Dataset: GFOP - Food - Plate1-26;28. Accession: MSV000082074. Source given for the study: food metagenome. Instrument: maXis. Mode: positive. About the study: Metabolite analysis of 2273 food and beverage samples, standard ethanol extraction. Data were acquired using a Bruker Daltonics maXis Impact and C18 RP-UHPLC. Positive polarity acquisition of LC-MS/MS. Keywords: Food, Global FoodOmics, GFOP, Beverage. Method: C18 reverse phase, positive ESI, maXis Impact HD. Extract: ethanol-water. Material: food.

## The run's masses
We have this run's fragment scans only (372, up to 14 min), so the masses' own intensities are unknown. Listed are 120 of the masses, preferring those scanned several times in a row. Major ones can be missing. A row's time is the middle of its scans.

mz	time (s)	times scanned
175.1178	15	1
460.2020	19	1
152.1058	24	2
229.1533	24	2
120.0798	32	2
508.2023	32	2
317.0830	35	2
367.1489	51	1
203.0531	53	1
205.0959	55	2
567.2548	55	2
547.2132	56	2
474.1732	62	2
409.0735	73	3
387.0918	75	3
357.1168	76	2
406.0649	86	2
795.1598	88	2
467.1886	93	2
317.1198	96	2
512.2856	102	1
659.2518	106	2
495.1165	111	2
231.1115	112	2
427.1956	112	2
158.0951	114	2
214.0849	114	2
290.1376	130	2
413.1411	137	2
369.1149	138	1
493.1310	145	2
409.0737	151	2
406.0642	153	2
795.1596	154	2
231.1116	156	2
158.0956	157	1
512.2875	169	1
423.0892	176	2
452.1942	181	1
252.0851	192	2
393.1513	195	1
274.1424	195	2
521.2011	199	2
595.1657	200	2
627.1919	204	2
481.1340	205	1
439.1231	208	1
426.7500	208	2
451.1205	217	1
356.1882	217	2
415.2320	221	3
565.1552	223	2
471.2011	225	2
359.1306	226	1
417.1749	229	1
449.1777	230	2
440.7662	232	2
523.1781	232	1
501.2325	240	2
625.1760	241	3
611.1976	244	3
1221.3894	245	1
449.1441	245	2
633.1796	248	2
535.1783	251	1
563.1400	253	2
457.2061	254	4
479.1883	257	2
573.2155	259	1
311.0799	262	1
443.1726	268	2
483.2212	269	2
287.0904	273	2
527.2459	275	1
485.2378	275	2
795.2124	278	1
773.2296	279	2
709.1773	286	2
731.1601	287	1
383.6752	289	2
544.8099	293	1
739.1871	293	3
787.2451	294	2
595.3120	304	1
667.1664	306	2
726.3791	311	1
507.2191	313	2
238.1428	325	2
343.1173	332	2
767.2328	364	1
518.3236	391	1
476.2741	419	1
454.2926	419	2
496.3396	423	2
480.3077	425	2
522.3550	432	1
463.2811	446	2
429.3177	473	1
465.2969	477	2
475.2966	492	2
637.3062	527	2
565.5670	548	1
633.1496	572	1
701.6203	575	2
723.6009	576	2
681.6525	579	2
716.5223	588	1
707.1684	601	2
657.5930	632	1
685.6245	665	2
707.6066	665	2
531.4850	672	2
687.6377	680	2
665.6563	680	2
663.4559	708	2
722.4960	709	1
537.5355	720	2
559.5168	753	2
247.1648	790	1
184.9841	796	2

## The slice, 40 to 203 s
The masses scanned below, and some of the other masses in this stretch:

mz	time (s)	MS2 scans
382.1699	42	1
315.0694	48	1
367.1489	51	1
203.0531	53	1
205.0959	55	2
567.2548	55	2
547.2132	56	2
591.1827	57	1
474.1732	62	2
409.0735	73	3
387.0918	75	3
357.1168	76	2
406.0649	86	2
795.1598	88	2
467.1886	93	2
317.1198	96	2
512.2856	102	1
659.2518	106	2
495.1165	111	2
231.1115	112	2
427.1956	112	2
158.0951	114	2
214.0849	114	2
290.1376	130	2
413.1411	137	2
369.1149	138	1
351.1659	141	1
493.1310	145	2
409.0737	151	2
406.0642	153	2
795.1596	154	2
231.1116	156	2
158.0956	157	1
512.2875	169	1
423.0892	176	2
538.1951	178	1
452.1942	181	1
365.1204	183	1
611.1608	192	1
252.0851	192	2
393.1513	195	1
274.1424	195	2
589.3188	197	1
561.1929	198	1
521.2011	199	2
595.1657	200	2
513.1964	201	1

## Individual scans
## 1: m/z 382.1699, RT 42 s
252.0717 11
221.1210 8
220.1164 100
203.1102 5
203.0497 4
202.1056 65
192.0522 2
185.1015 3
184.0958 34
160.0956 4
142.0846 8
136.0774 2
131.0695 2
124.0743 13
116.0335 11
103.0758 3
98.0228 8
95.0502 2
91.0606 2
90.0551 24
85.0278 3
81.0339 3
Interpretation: Assigned product ions: 220.1164 C9H18NO5+, 202.1056 C9H16NO4+, 184.0958 C9H14NO3+, 90.0551 C3H8NO2+. [M+H]+ of C15H27NO10; a weak lead is CC(C)(COC1OC(CO)C(O)C(O)C1O)C(O)C(=O)NCCC(=O)O or something close to it. (p = 0.57). Likely class: Fatty Acyls.
Chance of each structure for C15H27NO10 [M+H]+:
- CC(C)(COC1OC(CO)C(O)C(O)C1O)C(O)C(=O)NCCC(=O)O, p=0.24
- other, p=0.76

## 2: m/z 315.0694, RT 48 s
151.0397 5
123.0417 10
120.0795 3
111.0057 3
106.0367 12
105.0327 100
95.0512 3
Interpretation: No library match. Candidate ion formulas, none certain: C12H10F3N4O3+, score 0.40.

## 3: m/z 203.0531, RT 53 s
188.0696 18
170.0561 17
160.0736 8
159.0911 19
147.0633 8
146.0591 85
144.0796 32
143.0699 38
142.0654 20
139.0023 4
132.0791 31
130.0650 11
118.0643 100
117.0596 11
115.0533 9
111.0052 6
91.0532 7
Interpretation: The ion is C8H11O6+. A better scan would help confirm this. Much of the strong signal is not assigned to this ion.

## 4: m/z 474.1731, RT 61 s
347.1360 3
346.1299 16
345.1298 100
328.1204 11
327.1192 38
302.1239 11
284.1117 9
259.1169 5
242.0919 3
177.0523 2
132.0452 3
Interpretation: [M+H]+ of C20H23N7O7, probably Folinic acid, Nc1nc(=O)c2c([nH]1)NCC(CNc1ccc(C(=O)NC(CCC(=O)O)C(=O)O)cc1)N2C=O. (p = 0.75). Likely class: Carboxylic acids and derivatives.
Chance of each structure for C20H23N7O7 [M+H]+:
- Folinic acid, Nc1nc(=O)c2c([nH]1)NCC(CNc1ccc(C(=O)NC(CCC(=O)O)C(=O)O)cc1)N2C=O, p=0.75
- CN1C(=O)c2nc(N)nc(=O)n2CC1CNc1ccc(C(=O)NC(CCC(=O)O)C(=O)O)cc1, p=0.05
- 10-Formyltetrahydrofolate, Nc1nc2c(c(=O)[nH]1)NC(CN(C=O)c1ccc(C(=O)NC(CCC(=O)O)C(=O)O)cc1)CN2, p=0.03
- other, p=0.17

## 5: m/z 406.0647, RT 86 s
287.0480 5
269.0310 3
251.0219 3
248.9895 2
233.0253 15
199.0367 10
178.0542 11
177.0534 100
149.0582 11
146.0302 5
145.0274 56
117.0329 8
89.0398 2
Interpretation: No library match. Candidate ion formulas, none certain: C15H15F3N3O5S+, score 0.08.

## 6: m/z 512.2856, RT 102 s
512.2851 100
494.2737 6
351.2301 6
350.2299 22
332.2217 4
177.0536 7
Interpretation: Fragment formulas: 350.2299 C20H32NO4+, 177.0536 C10H9O3+. C26H42NO9+; most likely C26H41NO9 as [M+H]+. No structure assigned. (p = 0.78)

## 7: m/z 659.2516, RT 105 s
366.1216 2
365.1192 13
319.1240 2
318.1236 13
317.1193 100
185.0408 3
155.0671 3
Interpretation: C28H44NaO16+; most likely C28H44O16 as [M+Na]+. No structure assigned. (p = 0.80)

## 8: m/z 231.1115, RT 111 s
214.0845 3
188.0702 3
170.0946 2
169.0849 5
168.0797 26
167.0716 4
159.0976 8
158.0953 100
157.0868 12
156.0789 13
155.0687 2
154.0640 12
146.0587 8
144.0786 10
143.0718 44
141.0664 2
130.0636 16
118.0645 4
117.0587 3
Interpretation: Marker ions: 130.0636 indolylmethyl (quinolinium). Neutral formula C13H14N2O2 ([M+H]+); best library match Tetrahydroharman-3-carboxylic acid, SMILES CC1NC(C(=O)O)Cc2c1[nH]c1ccccc21. Compound class: Alkaloids and derivatives > Harmala alkaloids.

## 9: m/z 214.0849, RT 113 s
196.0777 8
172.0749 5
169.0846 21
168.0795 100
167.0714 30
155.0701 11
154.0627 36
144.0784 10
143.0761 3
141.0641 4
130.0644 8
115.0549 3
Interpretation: Appears at about the same time as scan 8, and together they fit one molecule, C13H14N2O2, as [M+H]+ there and [M+H-NH3]+ here. So this ion is probably C13H12NO2+.

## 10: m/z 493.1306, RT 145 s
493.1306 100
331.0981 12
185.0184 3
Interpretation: C21H26NaO12+; most likely C21H26O12 as [M+Na]+. No structure assigned. (p = 0.88). Likely class: Coumarins and derivatives.
Chance of each structure for C21H26O12 [M+Na]+:
- CC1OC(OCC2OC(Oc3ccc4ccc(=O)oc4c3)C(O)C(O)C2O)C(O)C(O)C1O, p=0.10
- CC1OC(OC2C(Oc3ccc4ccc(=O)oc4c3)OC(CO)C(O)C2O)C(O)C(O)C1O, p=0.07
- O=c1ccc2ccc(OC3OC(COCC4OCC(O)(CO)C4O)C(O)C(O)C3O)cc2o1, p=0.03
- other, p=0.80

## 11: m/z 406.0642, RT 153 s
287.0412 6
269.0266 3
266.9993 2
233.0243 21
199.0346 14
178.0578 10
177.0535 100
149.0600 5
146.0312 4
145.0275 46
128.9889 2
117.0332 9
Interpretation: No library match. Candidate ion formulas, none certain: C13H17N3O10P+, score 0.13.

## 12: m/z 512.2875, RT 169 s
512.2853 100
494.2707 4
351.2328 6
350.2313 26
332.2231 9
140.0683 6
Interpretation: Fragments: 494.2707 C26H40NO8+, 350.2313 C20H32NO4+, 140.0683 C7H10NO2+. C26H42NO9+; most likely C26H41NO9 as [M+H]+. No structure assigned. (p = 0.79)

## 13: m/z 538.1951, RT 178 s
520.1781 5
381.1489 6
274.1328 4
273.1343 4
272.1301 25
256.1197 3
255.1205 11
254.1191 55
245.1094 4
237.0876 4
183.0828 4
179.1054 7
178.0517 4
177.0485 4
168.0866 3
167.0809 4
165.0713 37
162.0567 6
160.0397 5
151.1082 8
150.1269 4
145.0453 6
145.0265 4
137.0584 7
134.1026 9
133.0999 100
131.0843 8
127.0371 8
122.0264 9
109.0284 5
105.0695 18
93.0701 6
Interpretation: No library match. No confident formula. Fragments with one fitting formula: 105.0695 C8H9+, 93.0701 C7H9+.

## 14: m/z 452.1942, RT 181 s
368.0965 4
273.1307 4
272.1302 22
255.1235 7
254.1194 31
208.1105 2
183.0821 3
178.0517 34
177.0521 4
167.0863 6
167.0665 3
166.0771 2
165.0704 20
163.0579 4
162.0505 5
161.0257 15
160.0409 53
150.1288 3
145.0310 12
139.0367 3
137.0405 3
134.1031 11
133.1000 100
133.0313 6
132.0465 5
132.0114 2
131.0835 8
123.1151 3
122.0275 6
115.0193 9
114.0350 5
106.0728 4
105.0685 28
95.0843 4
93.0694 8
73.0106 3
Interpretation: Best ion formula, uncertain: C19H34NO9S+. (p = 0.69)

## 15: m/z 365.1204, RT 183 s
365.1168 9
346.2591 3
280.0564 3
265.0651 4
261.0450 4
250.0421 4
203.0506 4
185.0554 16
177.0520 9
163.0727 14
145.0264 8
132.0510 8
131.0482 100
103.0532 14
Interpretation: Fragments: 185.0554 C10H10NaO2+, 163.0727 C8H12NaO2+, 131.0482 C9H7O+. [M+Na]+ of C16H22O8; a weak lead is COc1cc(C=CCOC2OC(CO)C(O)C(O)C2O)ccc1O or something close to it. (p = 0.52)

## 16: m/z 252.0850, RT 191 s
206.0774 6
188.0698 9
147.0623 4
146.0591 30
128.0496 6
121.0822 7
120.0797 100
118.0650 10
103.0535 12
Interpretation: Fragments: 146.0591 C9H8NO+, 120.0797 C8H10N+, 103.0535 C8H7+. Tentatively n-carboxyacetyl-d-phenylalanine, O=C(O)CC(=O)NC(Cc1ccccc1)C(=O)O (C12H13NO5, [M+H]+). (p = 0.52).
Chance of each structure for C12H13NO5 [M+H]+:
- n-carboxyacetyl-d-phenylalanine, O=C(O)CC(=O)NC(Cc1ccccc1)C(=O)O, p=0.52
- other, p=0.48

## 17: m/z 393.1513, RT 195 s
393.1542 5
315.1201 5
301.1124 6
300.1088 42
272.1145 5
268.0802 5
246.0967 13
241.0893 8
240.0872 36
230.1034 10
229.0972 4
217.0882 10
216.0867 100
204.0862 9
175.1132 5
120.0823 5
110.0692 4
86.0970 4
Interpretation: Fragments: 315.1201 C14H15N6O3+, 300.1088 C14H14N5O3+. Tentatively COC(=O)NC(C(=O)OC)C(O)Cc1c(C)nc2n(C)c3nc[nH]c3c(=O)n12 (C16H20N6O6, [M+H]+). (p = 0.65). Likely class: Carboxylic acids and derivatives.
Chance of each structure for C16H20N6O6 [M+H]+:
- COC(=O)NC(C(=O)OC)C(O)Cc1c(C)nc2n(C)c3nc[nH]c3c(=O)n12, p=0.65
- COC(=O)NC(CC(O)c1c(C)nc2n(C)c3nc[nH]c3c(=O)n12)C(=O)OC (in silico), p=0.03
- other, p=0.32

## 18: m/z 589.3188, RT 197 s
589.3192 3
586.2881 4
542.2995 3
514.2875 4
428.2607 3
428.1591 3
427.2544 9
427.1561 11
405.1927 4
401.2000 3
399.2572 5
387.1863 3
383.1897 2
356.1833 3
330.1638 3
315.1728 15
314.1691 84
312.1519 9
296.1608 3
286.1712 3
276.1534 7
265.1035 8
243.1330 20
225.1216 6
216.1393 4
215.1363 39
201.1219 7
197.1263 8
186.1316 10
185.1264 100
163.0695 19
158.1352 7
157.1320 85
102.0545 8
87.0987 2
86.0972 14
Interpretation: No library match. No confident formula. Fragments with one fitting formula: 102.0545 C4H8NO2+, 86.0972 C5H12N+.

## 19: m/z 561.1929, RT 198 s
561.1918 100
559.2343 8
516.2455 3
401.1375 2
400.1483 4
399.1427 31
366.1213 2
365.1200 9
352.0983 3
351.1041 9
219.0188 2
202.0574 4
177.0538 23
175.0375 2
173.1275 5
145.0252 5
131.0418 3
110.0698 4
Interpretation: Peaks explained: 177.0538 C10H9O3+, 175.0375 C10H7O3+, 145.0252 C7H6NaO2+. Best ion formula, uncertain: C26H34NaO12+. (p = 0.60)

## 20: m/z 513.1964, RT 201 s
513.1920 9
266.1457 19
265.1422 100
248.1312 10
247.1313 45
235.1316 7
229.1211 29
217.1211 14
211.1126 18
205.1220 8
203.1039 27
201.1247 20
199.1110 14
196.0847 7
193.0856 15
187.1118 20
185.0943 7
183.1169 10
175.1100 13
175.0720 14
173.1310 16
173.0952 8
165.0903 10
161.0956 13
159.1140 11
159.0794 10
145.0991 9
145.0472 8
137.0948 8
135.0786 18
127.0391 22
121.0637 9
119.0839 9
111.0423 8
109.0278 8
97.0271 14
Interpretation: C24H33O12+; most likely C24H32O12 as [M+H]+. No structure assigned. (p = 0.84)

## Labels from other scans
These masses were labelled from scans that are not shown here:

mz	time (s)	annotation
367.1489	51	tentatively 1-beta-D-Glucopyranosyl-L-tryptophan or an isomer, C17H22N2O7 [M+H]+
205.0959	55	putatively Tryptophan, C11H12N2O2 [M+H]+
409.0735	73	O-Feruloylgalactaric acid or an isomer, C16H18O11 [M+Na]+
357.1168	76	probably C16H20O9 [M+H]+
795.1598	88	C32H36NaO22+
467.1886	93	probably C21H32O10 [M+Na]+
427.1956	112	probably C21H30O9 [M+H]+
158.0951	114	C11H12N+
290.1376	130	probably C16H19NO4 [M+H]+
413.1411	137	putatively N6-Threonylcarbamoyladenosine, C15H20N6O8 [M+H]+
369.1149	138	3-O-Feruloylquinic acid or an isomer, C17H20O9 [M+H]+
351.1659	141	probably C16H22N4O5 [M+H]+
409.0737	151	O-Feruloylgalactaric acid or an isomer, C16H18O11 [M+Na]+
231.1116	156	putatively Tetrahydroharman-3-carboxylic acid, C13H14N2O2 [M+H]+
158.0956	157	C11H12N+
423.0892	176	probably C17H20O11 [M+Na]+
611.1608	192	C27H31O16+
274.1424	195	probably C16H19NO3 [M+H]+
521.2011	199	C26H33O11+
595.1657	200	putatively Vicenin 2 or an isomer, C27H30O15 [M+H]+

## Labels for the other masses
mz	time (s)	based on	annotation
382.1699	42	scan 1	tentatively CC(C)(COC1OC(CO)C(O)C(O)C1O)C(O)C(=O)NCCC(=O)O or an isomer, C15H27NO10 [M+H]+
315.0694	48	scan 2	no label
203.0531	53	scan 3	probably C8H11O6+ (the spectrum may be mixed)
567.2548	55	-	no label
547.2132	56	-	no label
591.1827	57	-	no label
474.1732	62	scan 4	likely Folinic acid, C20H23N7O7 [M+H]+
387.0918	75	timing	probably [M+H]+ of the molecule that gives 409.0735 (O-Feruloylgalactaric acid or an isomer)
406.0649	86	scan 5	no label
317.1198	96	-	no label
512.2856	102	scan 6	probably C26H41NO9 [M+H]+
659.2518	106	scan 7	probably C28H44O16 [M+Na]+
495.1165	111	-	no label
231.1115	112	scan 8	putatively Tetrahydroharman-3-carboxylic acid, C13H14N2O2 [M+H]+
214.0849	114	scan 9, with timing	probably [M+H-NH3]+ of the molecule that gives 231.1115 (putatively Tetrahydroharman-3-carboxylic acid)
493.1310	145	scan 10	probably C21H26O12 [M+Na]+
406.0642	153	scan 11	no label
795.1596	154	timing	probably [2M+Na]+ of the molecule that gives 409.0737 (O-Feruloylgalactaric acid or an isomer)
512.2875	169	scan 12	probably C26H41NO9 [M+H]+
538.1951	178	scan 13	no label
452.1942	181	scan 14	tentatively C19H34NO9S+
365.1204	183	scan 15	tentatively COc1cc(C=CCOC2OC(CO)C(O)C(O)C2O)ccc1O or an isomer, C16H22O8 [M+Na]+
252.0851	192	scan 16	tentatively n-carboxyacetyl-d-phenylalanine, C12H13NO5 [M+H]+
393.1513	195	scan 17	tentatively COC(=O)NC(C(=O)OC)C(O)Cc1c(C)nc2n(C)c3nc[nH]c3c(=O)n12, C16H20N6O6 [M+H]+
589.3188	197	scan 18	no label
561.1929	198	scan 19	tentatively C26H34NaO12+
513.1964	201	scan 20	probably C24H32O12 [M+H]+

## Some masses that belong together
- At 73 s, 2 masses probably come from one molecule, O-Feruloylgalactaric acid or an isomer (C16H18O11): 409.0735 [M+Na]+ and 387.0918 [M+H]+.
- At 112 s, 2 masses probably come from one molecule, putatively Tetrahydroharman-3-carboxylic acid (C13H14N2O2): 231.1115 [M+H]+ and 214.0849 [M+H-NH3]+.
- At 151 s, 2 masses probably come from one molecule, O-Feruloylgalactaric acid or an isomer (C16H18O11): 409.0737 [M+Na]+ and 795.1596 [2M+Na]+.